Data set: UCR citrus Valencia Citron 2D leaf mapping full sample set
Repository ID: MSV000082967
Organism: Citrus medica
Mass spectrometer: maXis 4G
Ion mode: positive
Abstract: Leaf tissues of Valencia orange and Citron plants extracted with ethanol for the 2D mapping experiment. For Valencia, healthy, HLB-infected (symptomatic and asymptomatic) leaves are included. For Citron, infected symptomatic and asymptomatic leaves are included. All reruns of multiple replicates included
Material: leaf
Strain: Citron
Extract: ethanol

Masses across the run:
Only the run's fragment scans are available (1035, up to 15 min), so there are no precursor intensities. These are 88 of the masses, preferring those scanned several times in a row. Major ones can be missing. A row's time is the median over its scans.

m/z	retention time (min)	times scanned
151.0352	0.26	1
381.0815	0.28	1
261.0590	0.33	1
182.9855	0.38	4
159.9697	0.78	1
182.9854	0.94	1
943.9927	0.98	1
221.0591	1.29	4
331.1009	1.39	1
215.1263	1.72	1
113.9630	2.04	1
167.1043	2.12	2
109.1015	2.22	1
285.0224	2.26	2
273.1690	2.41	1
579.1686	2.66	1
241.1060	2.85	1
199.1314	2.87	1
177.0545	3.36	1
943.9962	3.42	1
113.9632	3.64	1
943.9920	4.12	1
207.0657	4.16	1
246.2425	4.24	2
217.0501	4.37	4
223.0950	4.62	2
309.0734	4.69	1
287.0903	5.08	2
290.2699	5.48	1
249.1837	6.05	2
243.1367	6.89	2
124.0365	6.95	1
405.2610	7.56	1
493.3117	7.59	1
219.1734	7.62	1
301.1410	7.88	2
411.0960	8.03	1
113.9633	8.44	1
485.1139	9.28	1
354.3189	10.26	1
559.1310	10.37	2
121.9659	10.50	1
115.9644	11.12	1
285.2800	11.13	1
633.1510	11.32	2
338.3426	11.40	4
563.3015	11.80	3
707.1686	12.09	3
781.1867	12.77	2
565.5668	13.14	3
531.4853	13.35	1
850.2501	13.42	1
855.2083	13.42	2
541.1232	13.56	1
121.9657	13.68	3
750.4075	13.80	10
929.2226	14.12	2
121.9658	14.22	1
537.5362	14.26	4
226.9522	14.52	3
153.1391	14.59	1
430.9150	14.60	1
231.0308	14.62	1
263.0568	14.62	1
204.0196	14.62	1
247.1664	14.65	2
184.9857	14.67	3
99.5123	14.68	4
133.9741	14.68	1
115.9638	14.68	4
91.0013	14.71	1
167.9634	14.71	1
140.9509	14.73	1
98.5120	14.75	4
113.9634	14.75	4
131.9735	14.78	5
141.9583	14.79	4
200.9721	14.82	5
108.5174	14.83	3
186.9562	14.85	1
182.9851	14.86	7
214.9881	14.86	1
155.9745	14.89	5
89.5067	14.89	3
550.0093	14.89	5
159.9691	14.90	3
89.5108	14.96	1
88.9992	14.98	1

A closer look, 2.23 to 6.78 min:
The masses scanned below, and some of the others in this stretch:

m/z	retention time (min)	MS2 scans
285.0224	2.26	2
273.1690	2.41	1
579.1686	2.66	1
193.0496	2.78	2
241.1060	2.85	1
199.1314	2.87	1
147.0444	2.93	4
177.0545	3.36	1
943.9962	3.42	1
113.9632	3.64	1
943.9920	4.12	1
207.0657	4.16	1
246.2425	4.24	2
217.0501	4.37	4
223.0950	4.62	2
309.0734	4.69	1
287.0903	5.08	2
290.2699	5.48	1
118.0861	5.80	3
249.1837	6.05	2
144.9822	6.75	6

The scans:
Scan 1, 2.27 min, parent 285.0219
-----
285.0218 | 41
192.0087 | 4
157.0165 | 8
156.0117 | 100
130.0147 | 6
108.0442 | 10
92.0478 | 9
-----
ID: [M+H]+ of C10H9ClN4O2S, probably Sulfachloropyridazine, Nc1ccc(S(=O)(=O)Nc2ccc(Cl)nn2)cc1. (p = 0.87). Likely class: Benzene and substituted derivatives.
Ranked candidates for C10H9ClN4O2S [M+H]+: 0.87 Sulfachloropyridazine, Nc1ccc(S(=O)(=O)Nc2ccc(Cl)nn2)cc1 | 0.04 Sulfaclozine, Nc1ccc(S(=O)(=O)Nc2cncc(Cl)n2)cc1 | 0.09 other
Assigned peaks: 108.0442: C6H6NO+ | 156.0117: C6H6NO2S+ | 285.0218: C10H10ClN4O2S+ precursor

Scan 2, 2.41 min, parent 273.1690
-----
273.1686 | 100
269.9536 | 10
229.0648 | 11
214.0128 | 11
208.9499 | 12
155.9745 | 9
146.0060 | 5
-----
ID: Ion formula probably C12H26NaO5+. This ion alone may not settle the call.

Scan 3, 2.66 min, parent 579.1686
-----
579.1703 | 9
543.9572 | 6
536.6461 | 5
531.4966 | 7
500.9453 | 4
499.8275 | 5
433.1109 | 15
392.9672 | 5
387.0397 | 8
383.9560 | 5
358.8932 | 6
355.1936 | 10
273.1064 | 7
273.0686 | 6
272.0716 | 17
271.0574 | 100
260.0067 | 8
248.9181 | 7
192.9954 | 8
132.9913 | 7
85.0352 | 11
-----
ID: C27H31O14+; most likely C27H30O14 as [M+H]+. No structure assigned. (p = 0.79). Likely class: Flavonoids.
Ranked candidates: 0.10 Rhoifolin, CC1OC(OC2C(Oc3cc(O)c4c(=O)cc(-c5ccc(O)cc5)oc4c3)OC(CO)C(O)C2O)C(O)C(O)C1O as [M+H]+ | 0.05 pelargonidin-3-O-rutinoside, CC1OC(OCC2OC(Oc3cc4c(O)cc(O)cc4[o+]c3-c3ccc(O)cc3)C(O)C(O)C2O)C(O)C(O)C1O as [M]+ | 0.04 Isorhoifolin, CC1OC(OCC2OC(Oc3cc(O)c4c(=O)cc(-c5ccc(O)cc5)oc4c3)C(O)C(O)C2O)C(O)C(O)C1O as [M+H]+ | 0.81 other
Assigned peaks: 271.0574: C15H11O5+ | 433.1109: C21H21O10+ | 579.1703: C27H31O14+ precursor

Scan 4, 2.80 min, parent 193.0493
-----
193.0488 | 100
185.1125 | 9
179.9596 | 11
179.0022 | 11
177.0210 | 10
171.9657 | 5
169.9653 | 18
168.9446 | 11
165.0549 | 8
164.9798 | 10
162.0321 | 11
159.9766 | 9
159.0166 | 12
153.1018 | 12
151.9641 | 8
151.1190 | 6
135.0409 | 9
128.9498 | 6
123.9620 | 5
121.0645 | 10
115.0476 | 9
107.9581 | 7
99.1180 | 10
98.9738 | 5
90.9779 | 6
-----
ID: Ion formula probably C10H9O4+. A better scan would help confirm this.

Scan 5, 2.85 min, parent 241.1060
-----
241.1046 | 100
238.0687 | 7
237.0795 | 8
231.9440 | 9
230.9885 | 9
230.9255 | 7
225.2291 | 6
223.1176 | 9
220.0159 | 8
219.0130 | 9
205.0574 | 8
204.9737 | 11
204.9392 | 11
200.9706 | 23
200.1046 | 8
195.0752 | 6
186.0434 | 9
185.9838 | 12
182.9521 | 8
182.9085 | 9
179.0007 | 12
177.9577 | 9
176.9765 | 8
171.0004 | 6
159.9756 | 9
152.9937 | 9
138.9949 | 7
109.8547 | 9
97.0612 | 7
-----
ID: Ion formula probably C10H18NaO5+. This ion alone may not settle the call.

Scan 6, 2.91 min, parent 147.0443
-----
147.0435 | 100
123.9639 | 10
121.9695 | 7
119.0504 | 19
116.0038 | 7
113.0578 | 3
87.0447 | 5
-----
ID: The ion is C9H7O2+. A better scan would help confirm this.

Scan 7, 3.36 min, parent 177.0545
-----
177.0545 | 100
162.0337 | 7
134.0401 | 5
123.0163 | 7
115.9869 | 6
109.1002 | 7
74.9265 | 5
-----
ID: Ion formula probably C10H9O3+. A better scan would help confirm this.

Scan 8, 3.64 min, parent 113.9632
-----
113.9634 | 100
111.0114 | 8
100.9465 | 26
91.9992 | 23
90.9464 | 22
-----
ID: Likely inorganic or metal-containing ion. A better scan would help confirm this. (p = 0.76)

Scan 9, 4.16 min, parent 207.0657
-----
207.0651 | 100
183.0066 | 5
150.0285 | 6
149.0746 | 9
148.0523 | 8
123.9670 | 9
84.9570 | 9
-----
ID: Ion formula probably C11H11O4+. A better scan would help confirm this.

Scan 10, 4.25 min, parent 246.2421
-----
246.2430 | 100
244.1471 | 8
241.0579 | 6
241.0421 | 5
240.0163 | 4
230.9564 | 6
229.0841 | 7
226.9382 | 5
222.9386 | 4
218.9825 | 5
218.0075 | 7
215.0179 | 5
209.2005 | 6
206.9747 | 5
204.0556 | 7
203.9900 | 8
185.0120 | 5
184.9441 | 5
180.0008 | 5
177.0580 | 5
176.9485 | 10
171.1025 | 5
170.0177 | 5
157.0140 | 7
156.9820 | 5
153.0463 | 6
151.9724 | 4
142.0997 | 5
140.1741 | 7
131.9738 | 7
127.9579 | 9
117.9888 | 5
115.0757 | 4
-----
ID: Ion formula probably C14H32NO2+. A better scan would help confirm this.

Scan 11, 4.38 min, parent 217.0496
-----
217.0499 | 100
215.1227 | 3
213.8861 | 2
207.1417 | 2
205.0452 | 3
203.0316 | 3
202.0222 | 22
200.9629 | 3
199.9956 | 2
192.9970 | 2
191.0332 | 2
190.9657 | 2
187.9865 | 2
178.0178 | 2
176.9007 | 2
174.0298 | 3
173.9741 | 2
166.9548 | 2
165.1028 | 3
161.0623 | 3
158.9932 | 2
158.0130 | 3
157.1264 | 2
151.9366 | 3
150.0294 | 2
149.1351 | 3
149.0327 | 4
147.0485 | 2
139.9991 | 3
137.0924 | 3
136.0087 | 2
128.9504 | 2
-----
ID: The ion is C12H9O4+.

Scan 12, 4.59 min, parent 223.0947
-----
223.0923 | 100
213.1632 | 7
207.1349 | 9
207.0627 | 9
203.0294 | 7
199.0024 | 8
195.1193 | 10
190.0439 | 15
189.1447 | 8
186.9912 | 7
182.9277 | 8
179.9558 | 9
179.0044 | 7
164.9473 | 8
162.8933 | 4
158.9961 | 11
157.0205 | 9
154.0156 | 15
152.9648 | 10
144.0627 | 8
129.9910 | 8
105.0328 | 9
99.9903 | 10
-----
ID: The ion is C10H16NaO4+. This ion alone may not settle the call.

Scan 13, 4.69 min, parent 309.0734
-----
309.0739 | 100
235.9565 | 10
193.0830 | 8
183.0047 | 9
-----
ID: Ion formula probably C16H14NaO5+. A better scan would help confirm this.

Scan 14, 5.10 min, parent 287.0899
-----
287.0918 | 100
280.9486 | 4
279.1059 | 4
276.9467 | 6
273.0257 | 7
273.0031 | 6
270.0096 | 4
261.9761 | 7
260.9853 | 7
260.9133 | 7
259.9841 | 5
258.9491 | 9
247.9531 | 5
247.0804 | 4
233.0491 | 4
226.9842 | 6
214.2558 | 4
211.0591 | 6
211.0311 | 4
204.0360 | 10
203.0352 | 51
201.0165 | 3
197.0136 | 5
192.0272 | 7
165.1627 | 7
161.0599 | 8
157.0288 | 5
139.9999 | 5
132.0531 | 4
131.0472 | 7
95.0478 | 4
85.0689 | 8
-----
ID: The ion is C16H15O5+. A better scan would help confirm this.

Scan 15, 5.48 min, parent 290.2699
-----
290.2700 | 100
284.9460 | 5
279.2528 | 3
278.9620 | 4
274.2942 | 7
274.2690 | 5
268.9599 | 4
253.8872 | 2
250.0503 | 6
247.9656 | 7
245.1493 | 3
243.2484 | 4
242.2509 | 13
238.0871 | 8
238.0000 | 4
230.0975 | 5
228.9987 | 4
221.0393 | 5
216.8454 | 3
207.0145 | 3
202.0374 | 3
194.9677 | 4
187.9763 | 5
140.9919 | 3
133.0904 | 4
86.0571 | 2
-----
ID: Ion formula probably C16H36NO3+. A better scan would help confirm this.

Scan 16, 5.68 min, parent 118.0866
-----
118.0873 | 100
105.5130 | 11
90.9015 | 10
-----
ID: Ion formula probably C5H12NO2+. A better scan would help confirm this.

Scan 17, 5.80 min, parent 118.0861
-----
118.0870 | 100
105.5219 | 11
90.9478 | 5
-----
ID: Ion formula probably C5H12NO2+. A better scan would help confirm this.

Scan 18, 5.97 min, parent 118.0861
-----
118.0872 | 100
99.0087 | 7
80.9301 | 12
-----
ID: Ion formula probably C5H12NO2+. A better scan would help confirm this.

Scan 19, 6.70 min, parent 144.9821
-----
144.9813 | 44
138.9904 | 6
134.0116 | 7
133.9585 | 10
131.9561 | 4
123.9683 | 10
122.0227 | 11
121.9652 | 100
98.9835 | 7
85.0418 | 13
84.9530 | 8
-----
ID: Ion formula probably C5H2N2NaS+. A better scan would help confirm this. Much of the strong signal is not assigned to this ion.

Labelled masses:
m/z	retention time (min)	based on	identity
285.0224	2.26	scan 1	likely Sulfachloropyridazine, C10H9ClN4O2S [M+H]+, often an added standard
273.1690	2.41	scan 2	tentatively C12H26NaO5+
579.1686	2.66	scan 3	probably C27H30O14 [M+H]+
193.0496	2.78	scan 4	tentatively C10H9O4+
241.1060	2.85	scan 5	tentatively C10H18NaO5+
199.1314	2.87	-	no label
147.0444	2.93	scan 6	probably C9H7O2+
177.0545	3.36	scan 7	tentatively C10H9O3+
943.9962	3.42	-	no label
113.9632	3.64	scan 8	probably an inorganic or metal-containing ion
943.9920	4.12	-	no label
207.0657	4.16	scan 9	tentatively C11H11O4+
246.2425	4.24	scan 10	tentatively C14H32NO2+
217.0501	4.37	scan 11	probably C12H9O4+
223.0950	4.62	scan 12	probably C10H16NaO4+
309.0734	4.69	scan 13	tentatively C16H14NaO5+
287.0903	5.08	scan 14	probably C16H15O5+
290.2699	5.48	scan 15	tentatively C16H36NO3+
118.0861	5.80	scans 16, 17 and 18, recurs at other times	tentatively C5H12NO2+ (perhaps background, or a peak's tail)
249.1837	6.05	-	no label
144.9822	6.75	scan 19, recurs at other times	tentatively C5H2N2NaS+ (the spectrum may be mixed) (perhaps background, or a peak's tail)